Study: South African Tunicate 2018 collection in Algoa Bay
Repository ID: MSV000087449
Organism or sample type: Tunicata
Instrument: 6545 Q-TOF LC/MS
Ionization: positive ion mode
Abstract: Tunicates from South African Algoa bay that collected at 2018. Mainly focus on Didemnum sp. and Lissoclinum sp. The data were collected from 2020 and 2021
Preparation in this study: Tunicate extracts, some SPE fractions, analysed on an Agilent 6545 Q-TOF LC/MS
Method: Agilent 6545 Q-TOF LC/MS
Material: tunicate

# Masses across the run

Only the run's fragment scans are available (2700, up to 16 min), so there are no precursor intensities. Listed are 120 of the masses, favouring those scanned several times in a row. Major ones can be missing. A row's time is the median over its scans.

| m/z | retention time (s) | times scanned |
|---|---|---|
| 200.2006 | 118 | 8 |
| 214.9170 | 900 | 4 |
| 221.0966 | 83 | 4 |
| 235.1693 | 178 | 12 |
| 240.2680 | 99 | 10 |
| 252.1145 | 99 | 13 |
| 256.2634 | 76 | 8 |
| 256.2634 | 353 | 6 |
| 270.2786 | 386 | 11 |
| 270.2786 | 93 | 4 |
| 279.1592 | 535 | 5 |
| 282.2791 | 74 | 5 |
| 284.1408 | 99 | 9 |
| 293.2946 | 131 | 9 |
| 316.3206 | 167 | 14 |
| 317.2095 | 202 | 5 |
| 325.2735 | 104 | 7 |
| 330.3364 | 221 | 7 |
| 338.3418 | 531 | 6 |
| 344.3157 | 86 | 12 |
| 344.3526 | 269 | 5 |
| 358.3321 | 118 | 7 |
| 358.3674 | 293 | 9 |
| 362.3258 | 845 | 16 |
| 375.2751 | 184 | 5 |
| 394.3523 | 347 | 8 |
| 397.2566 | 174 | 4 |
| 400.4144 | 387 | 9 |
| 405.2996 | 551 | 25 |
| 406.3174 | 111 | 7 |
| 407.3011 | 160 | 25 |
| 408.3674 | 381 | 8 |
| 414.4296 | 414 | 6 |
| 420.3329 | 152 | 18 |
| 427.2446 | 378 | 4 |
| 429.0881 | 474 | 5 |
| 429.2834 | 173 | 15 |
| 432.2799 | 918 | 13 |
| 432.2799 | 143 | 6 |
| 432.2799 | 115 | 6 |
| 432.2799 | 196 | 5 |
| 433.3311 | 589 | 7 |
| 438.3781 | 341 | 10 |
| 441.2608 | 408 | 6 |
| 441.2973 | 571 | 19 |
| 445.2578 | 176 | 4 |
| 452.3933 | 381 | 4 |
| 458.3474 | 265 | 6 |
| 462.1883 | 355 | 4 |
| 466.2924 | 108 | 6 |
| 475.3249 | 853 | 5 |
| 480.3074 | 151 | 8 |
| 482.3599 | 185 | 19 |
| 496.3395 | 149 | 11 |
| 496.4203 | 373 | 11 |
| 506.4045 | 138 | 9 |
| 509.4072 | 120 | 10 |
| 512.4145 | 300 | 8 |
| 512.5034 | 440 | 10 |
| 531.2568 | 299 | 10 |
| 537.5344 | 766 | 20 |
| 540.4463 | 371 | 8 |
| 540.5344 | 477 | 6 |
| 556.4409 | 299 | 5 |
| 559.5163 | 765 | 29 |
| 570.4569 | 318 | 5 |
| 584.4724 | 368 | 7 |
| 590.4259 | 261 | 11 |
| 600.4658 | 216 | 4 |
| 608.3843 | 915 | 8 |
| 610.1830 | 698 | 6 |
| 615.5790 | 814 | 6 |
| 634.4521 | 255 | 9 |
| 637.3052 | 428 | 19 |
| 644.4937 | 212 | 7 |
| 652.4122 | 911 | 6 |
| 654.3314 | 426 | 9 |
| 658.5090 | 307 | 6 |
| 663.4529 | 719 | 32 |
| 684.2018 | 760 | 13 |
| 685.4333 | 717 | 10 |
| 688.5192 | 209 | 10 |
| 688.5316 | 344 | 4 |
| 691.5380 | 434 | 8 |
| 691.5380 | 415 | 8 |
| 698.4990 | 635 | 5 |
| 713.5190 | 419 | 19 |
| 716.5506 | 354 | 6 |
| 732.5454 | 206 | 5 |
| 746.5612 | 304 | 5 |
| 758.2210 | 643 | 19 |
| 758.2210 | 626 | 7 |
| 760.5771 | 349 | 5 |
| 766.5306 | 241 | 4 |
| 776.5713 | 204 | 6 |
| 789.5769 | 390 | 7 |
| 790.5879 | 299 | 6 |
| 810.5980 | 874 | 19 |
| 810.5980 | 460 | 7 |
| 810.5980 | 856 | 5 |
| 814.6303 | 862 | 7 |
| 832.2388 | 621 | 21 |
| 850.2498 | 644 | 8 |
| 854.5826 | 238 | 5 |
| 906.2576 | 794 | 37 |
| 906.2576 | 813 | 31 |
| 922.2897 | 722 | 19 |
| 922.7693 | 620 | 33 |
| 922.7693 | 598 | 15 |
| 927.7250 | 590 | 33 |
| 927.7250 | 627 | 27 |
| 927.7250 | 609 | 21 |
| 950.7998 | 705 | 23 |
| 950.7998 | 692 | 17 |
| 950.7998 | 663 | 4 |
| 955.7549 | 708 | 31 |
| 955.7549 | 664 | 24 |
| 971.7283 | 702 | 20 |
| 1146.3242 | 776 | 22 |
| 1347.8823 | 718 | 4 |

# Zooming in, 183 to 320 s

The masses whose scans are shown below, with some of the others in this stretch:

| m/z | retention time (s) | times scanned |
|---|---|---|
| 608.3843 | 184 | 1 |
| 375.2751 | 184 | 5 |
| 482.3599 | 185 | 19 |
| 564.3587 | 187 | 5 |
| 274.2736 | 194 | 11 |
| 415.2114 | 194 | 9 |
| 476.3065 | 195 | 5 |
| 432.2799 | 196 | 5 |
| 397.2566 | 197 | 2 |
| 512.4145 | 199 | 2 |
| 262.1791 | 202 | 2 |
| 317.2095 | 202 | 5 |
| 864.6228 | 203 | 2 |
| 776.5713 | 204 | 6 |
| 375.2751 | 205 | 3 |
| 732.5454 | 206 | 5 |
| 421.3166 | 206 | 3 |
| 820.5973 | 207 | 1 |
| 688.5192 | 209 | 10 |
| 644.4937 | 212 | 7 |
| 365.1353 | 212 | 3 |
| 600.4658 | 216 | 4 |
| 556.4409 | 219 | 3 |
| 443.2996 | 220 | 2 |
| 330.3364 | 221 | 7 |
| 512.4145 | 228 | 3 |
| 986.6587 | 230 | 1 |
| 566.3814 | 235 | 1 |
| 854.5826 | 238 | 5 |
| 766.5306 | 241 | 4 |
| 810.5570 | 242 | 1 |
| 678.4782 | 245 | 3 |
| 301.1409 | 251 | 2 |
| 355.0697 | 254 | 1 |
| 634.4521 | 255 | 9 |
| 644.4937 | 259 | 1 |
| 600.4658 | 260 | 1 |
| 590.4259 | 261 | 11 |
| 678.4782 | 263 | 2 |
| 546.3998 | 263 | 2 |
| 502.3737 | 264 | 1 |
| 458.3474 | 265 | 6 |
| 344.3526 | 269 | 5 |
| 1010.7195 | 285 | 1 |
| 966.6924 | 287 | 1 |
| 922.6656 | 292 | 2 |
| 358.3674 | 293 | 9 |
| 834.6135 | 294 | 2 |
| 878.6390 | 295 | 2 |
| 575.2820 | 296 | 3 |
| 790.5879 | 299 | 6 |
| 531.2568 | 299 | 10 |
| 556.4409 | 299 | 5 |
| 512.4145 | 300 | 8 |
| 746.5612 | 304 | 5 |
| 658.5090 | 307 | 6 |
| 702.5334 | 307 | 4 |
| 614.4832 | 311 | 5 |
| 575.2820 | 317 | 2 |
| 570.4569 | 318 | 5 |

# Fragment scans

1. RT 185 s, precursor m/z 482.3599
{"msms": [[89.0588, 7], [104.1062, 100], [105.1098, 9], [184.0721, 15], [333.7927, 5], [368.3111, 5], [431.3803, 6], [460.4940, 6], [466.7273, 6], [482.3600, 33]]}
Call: Likely the lipid LPC O-16:0 (C24H52NO6P, [M+H]+). This scan alone may not settle the call.
Peak formulas, by exact mass: m/z 482.3600 C24H53NO6P+ precursor; m/z 104.1062 C5H14NO+

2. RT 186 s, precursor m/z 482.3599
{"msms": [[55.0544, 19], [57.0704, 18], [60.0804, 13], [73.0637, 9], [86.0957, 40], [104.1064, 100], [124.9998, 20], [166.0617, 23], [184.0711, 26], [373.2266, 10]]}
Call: C24H52NO6P, [M+H]+: LPC O-16:0 or an isomer (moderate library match).
Peak formulas, by exact mass: m/z 124.9998 C2H6O4P+; m/z 104.1064 C5H14NO+; m/z 86.0957 C5H12N+; m/z 60.0804 C3H10N+; m/z 57.0704 C4H9+

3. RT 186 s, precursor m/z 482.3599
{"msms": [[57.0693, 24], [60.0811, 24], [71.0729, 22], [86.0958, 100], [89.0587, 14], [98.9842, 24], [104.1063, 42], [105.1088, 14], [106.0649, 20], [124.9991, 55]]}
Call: Ion C24H53NO6P+, likely [M+H]+ of C24H52NO6P; structure open.
Peak formulas, by exact mass: m/z 124.9991 C2H6O4P+; m/z 106.0649 C7H8N+; m/z 104.1063 C5H14NO+; m/z 98.9842 H4O4P+; m/z 86.0958 C5H12N+; m/z 60.0811 C3H10N+; m/z 57.0693 C4H9+

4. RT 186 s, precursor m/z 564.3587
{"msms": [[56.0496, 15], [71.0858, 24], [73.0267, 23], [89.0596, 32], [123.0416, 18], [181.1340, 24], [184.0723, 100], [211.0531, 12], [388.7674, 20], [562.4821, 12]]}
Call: By mass alone: 89.0596 C4H9O2+, 71.0858 C5H11+, 56.0496 C3H6N+. Possible markers: 89.0596 (polyethylene glycol unit).

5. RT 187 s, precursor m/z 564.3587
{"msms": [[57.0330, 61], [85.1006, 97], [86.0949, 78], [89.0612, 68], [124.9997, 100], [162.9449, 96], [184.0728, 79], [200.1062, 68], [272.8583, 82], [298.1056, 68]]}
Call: By mass alone: 85.1006 C6H13+, 57.0330 C3H5O+.

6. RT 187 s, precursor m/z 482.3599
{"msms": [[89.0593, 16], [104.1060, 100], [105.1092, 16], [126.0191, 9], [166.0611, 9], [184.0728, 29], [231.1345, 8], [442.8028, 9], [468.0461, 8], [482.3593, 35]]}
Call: Likely the lipid LPC O-16:0 (C24H52NO6P, [M+H]+). This scan alone may not settle the call.
Peak formulas, by exact mass: m/z 482.3593 C24H53NO6P+ precursor; m/z 126.0191 C5H4NO3+; m/z 104.1060 C5H14NO+

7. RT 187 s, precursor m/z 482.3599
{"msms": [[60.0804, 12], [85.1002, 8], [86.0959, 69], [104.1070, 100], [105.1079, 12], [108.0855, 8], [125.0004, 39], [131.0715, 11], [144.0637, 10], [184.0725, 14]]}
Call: Ion C24H53NO6P+, likely [M+H]+ of C24H52NO6P; structure open.
Peak formulas, by exact mass: m/z 125.0004 C2H6O4P+; m/z 104.1070 C5H14NO+; m/z 86.0959 C5H12N+; m/z 85.1002 C6H13+; m/z 60.0804 C3H10N+

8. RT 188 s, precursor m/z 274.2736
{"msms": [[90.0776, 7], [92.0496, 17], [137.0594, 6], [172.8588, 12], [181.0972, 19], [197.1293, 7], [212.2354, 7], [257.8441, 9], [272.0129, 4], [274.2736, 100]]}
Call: The ion is C16H36NO2+. This scan alone may not settle the call.

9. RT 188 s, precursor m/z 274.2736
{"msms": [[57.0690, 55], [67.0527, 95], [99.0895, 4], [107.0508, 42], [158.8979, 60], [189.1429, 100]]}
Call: The ion is C16H36NO2+. Much of the strong signal is not assigned to this ion.

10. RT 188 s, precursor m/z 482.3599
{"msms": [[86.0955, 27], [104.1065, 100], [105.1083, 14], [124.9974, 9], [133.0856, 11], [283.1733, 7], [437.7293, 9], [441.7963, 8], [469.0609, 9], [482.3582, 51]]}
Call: Likely the lipid LPC O-16:0 (C24H52NO6P, [M+H]+). This scan alone may not settle the call.
Peak formulas, by exact mass: m/z 482.3582 C24H53NO6P+ precursor; m/z 104.1065 C5H14NO+; m/z 86.0955 C5H12N+

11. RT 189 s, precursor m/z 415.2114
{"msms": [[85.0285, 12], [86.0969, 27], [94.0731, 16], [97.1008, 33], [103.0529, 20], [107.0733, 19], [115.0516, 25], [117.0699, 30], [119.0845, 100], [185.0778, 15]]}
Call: By mass alone: 117.0699 C9H9+, 97.1008 C7H13+, 86.0969 C5H12N+, 85.0285 C4H5O2+. Possible markers: 86.0969 (leucine or isoleucine immonium).

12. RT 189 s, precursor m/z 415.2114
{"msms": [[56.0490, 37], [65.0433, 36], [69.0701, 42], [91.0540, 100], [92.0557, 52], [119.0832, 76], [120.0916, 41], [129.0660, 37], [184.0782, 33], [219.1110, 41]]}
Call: Tentative composition C24H31O6+. Much of the strong signal is not assigned to this ion.

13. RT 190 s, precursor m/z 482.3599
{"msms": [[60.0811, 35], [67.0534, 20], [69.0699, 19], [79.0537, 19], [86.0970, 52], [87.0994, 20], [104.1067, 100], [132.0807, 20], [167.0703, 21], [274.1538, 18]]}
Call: Likely the lipid LPC O-16:0 (C24H52NO6P, [M+H]+). This scan alone may not settle the call.
Peak formulas, by exact mass: m/z 167.0703 C9H11O3+; m/z 132.0807 C9H10N+; m/z 104.1067 C5H14NO+; m/z 86.0970 C5H12N+; m/z 79.0537 C6H7+; m/z 69.0699 C5H9+; m/z 67.0534 C5H7+; m/z 60.0811 C3H10N+

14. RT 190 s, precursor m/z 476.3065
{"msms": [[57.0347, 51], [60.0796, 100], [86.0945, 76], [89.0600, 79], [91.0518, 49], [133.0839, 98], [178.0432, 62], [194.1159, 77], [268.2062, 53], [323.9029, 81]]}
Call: The ion is C20H46NO11+. This scan alone may not settle the call. Much of the strong signal is not assigned to this ion.

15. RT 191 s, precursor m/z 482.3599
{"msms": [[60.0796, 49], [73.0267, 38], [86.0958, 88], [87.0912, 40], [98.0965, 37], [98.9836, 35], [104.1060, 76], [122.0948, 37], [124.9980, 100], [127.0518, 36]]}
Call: The ion is C24H53NO6P+. This scan alone may not settle the call.

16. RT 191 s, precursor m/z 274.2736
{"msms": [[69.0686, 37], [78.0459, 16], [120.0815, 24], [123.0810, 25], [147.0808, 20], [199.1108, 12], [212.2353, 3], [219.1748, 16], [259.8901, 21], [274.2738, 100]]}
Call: The ion is C16H36NO2+. This scan alone may not settle the call.

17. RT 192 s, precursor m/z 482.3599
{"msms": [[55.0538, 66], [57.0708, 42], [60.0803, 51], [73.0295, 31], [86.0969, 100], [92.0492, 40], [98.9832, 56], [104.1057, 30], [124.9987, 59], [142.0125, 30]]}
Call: Likely the lipid LPC O-16:0 (C24H52NO6P, [M+H]+). This scan alone may not settle the call.
Peak formulas, by exact mass: m/z 98.9832 H4O4P+; m/z 92.0492 C6H6N+; m/z 86.0969 C5H12N+; m/z 60.0803 C3H10N+; m/z 57.0708 C4H9+; m/z 55.0538 C4H7+

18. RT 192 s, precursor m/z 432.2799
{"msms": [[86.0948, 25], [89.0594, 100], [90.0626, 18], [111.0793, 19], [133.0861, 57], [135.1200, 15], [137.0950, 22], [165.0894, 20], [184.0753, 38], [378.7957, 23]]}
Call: By mass alone: 133.0861 C6H13O3+, 89.0594 C4H9O2+. Possible markers: 133.0861 (polyethylene glycol unit), 89.0594 (polyethylene glycol unit).

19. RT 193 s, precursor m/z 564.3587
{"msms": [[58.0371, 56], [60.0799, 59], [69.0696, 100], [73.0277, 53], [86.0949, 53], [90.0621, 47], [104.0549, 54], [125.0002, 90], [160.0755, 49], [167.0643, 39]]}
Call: Tentative composition C24H54NO13+. This scan alone may not settle the call.

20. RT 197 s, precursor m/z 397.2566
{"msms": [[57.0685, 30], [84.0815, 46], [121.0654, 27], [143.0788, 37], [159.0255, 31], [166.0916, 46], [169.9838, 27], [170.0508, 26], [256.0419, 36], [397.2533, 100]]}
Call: By mass alone: 121.0654 C8H9O+, 84.0815 C5H10N+. Possible markers: 84.0815 (lysine or pipecolate immonium).

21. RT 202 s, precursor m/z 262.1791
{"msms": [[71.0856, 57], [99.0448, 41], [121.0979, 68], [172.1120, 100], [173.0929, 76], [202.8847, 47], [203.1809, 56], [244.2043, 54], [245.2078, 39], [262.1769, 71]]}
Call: By mass alone: 172.1120 C12H14N+, 99.0448 C5H7O2+, 71.0856 C5H11+.

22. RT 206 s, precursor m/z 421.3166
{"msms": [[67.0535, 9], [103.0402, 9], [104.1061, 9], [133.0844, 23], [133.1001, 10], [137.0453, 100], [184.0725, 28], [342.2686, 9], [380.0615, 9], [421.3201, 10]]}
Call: By mass alone: 104.1061 C5H14NO+, 67.0535 C5H7+.

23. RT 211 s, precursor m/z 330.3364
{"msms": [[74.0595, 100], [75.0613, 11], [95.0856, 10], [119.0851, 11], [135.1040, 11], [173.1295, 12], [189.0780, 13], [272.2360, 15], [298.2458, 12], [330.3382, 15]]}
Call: Tentative composition C20H44NO2+.
Peak formulas, by exact mass: m/z 330.3382 C20H44NO2+ precursor; m/z 95.0856 C7H11+; m/z 74.0595 C3H8NO+

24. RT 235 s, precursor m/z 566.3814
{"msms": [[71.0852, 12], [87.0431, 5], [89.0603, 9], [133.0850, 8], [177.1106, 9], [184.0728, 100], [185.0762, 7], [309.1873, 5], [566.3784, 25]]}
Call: Tentative composition C28H57NO8P+. Class: Glycerophospholipids.
Peak formulas, by exact mass: m/z 566.3784 C28H57NO8P+ precursor; m/z 87.0431 C4H7O2+; m/z 71.0852 C5H11+

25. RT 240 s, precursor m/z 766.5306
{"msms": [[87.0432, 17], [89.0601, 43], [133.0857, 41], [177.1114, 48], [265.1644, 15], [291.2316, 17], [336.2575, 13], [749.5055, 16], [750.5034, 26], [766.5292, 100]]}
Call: The ion is C39H76NO13+.
Peak formulas, by exact mass: m/z 766.5292 C39H76NO13+ precursor; m/z 750.5034 C38H72NO13+ (loss of CH4); m/z 749.5055 C39H73O13+ (loss of NH3); m/z 291.2316 C19H31O2+; m/z 265.1644 C12H25O6+; m/z 177.1114 C8H17O4+; m/z 133.0857 C6H13O3+; m/z 89.0601 C4H9O2+; m/z 87.0432 C4H7O2+

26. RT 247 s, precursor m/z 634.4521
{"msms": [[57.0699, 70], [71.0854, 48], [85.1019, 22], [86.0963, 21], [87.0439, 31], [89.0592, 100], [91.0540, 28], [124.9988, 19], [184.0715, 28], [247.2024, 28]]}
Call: The ion is C33H64NO10+.
Peak formulas, by exact mass: m/z 91.0540 C7H7+; m/z 89.0592 C4H9O2+; m/z 87.0439 C4H7O2+; m/z 85.1019 C6H13+; m/z 71.0854 C5H11+; m/z 57.0699 C4H9+

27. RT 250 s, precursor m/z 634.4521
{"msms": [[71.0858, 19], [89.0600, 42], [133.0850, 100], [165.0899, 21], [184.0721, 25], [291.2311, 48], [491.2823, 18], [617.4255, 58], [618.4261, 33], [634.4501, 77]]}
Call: C33H60O10, [M+NH4]+: Nonoxynol-9 or an isomer (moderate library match). CCCCCCCCCc1ccc(OCCOCCOCCOCCOCCOCCOCCOCCOCCO)cc1.
Peak formulas, by exact mass: m/z 634.4501 C33H64NO10+ precursor; m/z 617.4255 C33H61O10+ (loss of NH3); m/z 491.2823 C24H43O10+ (loss of C9H21N); m/z 291.2311 C19H31O2+; m/z 133.0850 C6H13O3+; m/z 89.0600 C4H9O2+; m/z 71.0858 C5H11+

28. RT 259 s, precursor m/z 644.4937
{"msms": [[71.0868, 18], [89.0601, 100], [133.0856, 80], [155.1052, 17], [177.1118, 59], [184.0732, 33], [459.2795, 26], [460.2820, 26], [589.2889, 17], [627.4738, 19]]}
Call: By mass alone: 89.0601 C4H9O2+. Possible markers: 89.0601 (polyethylene glycol unit).

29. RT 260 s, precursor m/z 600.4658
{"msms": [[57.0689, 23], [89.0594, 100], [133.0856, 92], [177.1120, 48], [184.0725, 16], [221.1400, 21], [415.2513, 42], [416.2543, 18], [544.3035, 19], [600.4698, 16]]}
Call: The ion is C30H66NO10+.
Peak formulas, by exact mass: m/z 600.4698 C30H66NO10+ precursor; m/z 415.2513 C18H39O10+ (loss of C12H27N); m/z 221.1400 C13H19NO2+•; m/z 177.1120 C8H17O4+; m/z 133.0856 C6H13O3+; m/z 89.0594 C4H9O2+; m/z 57.0689 C4H9+

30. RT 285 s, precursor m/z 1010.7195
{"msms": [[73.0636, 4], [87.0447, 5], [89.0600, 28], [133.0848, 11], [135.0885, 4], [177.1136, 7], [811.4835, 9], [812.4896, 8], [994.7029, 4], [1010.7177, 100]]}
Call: By mass alone: 89.0600 C4H9O2+, 87.0447 C4H7O2+. Possible markers: 89.0600 (polyethylene glycol unit).

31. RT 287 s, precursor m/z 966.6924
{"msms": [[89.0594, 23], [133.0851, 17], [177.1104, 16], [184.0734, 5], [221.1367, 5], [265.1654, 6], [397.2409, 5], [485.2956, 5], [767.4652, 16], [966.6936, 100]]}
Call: Tentative composition C47H100NO18+.
Peak formulas, by exact mass: m/z 966.6936 C47H100NO18+ precursor; m/z 767.4652 C34H71O18+ (loss of C13H29N); m/z 485.2956 C22H45O11+; m/z 397.2409 C18H37O9+; m/z 265.1654 C12H25O6+; m/z 133.0851 C6H13O3+; m/z 89.0594 C4H9O2+
Structure candidates for C47H96O18 [M+NH4]+, most likely first: CCCCCCCCCCCCCOCCOCCOCCOCCOCCOCCOCCOCCOCCOCCOCCOCCOCCOCCOCCOCCOCCO 0.19; CC(C)CCCCCCCCCCOCCOCCOCCOCCOCCOCCOCCOCCOCCOCCOCCOCCOCCOCCOCCOCCOCCO 0.09; not listed 0.72

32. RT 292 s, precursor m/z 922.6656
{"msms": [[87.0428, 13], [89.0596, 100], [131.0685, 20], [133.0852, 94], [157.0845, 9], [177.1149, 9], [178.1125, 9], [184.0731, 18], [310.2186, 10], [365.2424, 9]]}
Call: Ion C45H96NO17+, likely [M+NH4]+ of C45H92O17; structure open. This scan alone may not settle the call.
Peak formulas, by exact mass: m/z 133.0852 C6H13O3+; m/z 89.0596 C4H9O2+
Structure candidates for C45H92O17 [M+NH4]+, most likely first: CCCCCCCCCCCCCOCCOCCOCCOCCOCCOCCOCCOCCOCCOCCOCCOCCOCCOCCOCCOCCO 0.30; not listed 0.70

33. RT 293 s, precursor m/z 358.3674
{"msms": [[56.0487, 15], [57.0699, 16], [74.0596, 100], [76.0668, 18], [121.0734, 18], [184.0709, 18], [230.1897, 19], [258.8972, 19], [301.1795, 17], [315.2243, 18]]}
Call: Tentative composition C22H48NO2+.
Peak formulas, by exact mass: m/z 74.0596 C3H8NO+; m/z 57.0699 C4H9+; m/z 56.0487 C3H6N+
Structure candidates for C22H44O2 [M+NH4]+, most likely first: behenic-acid, CCCCCCCCCCCCCCCCCCCCCC(=O)O 0.16; not listed 0.84

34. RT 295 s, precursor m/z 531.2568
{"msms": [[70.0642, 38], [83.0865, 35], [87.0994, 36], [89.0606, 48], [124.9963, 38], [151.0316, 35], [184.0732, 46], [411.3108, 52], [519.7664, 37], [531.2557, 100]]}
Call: By mass alone: 70.0642 C4H8N+. Possible markers: 70.0642 (proline immonium).

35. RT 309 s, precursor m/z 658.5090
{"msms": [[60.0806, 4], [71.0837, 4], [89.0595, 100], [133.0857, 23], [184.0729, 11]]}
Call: Ion C33H72NO11+, likely [M+NH4]+ of C33H68O11; structure open. Class: Organooxygen compounds.
Peak formulas, by exact mass: m/z 133.0857 C6H13O3+; m/z 89.0595 C4H9O2+
Structure candidates for C33H68O11 [M+NH4]+, most likely first: C13-Alcohol-10-ethoxylate, CCCCCCCCCCCCCOCCOCCOCCOCCOCCOCCOCCOCCOCCOCCO 0.52; CC(C)CCCCCCCCCCOCCOCCOCCOCCOCCOCCOCCOCCOCCOCCO 0.05; not listed 0.43

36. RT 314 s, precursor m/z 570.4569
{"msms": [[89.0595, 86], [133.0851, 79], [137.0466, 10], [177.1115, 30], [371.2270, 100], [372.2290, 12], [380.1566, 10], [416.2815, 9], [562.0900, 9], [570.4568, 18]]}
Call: Ion C29H64NO9+, likely [M+NH4]+ of C29H60O9; structure open.
Peak formulas, by exact mass: m/z 570.4568 C29H64NO9+ precursor; m/z 371.2270 C16H35O9+ (loss of C13H29N); m/z 177.1115 C8H17O4+; m/z 133.0851 C6H13O3+; m/z 89.0595 C4H9O2+
Structure candidates for C29H60O9 [M+NH4]+, most likely first: CCCCCCCCCCCC(C)OCCOCCOCCOCCOCCOCCOCCOCCO 0.26; CCCCCCCCCCCCCOCCOCCOCCOCCOCCOCCOCCOCCO 0.14; CCCCCCCCCCC(CC)OCCOCCOCCOCCOCCOCCOCCOCCO (in silico) 0.04; CCCCCCC(CCCCCC)OCCOCCOCCOCCOCCOCCOCCOCCO (in silico) 0.03; not listed 0.53

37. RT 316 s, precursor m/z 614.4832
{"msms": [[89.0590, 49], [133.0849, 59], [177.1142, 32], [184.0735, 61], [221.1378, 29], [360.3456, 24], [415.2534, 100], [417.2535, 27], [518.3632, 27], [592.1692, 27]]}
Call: By mass alone: 89.0590 C4H9O2+. Possible markers: 89.0590 (polyethylene glycol unit).

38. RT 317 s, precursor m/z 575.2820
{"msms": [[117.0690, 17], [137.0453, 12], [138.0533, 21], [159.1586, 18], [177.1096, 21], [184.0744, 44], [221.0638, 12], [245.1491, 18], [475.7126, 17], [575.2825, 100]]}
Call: By mass alone: 117.0690 C9H9+.

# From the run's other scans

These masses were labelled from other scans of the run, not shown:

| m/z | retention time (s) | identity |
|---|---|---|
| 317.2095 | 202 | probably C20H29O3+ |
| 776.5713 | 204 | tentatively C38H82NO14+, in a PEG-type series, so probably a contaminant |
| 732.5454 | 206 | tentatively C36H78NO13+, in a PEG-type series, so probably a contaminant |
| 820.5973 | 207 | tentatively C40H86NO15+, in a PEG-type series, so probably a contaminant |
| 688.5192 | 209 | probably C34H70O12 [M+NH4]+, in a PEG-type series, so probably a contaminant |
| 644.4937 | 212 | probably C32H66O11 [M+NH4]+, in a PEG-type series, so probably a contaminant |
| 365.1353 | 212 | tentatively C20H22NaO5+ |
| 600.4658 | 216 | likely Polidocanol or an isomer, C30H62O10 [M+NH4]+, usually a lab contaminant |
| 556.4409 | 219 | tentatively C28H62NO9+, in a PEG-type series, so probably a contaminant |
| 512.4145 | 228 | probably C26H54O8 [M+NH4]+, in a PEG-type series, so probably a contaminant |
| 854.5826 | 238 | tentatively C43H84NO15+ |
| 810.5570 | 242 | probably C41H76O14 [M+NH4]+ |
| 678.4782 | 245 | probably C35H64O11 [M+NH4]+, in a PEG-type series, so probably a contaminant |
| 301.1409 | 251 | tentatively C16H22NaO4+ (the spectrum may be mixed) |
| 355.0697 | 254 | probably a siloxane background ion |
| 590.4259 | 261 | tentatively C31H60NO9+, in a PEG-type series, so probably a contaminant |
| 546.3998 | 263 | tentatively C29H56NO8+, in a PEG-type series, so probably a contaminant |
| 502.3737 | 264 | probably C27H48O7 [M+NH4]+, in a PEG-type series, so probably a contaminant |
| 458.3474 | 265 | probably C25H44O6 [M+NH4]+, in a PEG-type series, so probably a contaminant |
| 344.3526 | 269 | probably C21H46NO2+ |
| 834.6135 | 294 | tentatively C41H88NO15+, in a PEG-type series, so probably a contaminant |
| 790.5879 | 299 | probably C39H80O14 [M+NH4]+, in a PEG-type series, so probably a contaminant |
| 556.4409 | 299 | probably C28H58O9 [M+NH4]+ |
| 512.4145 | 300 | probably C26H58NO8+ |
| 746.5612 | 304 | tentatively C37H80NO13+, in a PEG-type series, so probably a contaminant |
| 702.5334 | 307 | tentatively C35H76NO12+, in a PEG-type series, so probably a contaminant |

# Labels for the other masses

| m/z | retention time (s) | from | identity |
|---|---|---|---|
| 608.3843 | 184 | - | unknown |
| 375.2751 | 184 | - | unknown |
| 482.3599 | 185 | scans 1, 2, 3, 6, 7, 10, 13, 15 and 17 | likely LPC O-16:0, C24H52NO6P [M+H]+ |
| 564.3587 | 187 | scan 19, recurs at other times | tentatively C24H54NO13+ (perhaps background, or a peak's tail) |
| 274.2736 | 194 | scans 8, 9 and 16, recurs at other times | probably C16H36NO2+ (perhaps background, or a peak's tail) |
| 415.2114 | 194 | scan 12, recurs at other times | tentatively C24H31O6+ (the spectrum may be mixed) (perhaps background, or a peak's tail) |
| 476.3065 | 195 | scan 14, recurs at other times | probably C20H46NO11+ (the spectrum may be mixed) (perhaps background, or a peak's tail) |
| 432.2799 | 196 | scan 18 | unknown |
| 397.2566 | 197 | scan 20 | unknown |
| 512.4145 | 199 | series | probably a PEG-type polymer or detergent, one of a series with steps of C2H4O |
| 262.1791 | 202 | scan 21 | unknown |
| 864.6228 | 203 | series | probably a PEG-type polymer or detergent, one of a series with steps of C2H4O |
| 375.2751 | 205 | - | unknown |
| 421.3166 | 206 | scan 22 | unknown |
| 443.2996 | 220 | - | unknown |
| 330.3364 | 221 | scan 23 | tentatively C20H44NO2+ |
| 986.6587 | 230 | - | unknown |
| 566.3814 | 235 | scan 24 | tentatively C28H57NO8P+ |
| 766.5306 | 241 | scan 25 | C39H76NO13+ |
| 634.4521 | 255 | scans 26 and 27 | tentatively Nonoxynol-9 or an isomer, C33H60O10 [M+NH4]+, usually a lab contaminant |
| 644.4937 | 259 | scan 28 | unknown |
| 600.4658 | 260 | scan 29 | C30H66NO10+ |
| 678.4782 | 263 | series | probably a PEG-type polymer or detergent, one of a series with steps of C2H4O |
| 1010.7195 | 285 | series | probably a PEG-type polymer or detergent, one of a series with steps of C2H4O |
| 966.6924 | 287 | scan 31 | tentatively C47H100NO18+, in a PEG-type series, so probably a contaminant |
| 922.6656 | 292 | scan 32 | probably C45H92O17 [M+NH4]+, in a PEG-type series, so probably a contaminant |
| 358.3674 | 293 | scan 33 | tentatively C22H48NO2+ |
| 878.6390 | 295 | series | probably a PEG-type polymer or detergent, one of a series with steps of C2H4O |
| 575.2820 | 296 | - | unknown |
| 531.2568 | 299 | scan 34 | unknown |
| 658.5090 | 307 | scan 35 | probably C33H68O11 [M+NH4]+, in a PEG-type series, so probably a contaminant |
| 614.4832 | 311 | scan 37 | unknown |
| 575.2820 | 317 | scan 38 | unknown |
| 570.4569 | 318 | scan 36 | probably C29H60O9 [M+NH4]+, in a PEG-type series, so probably a contaminant |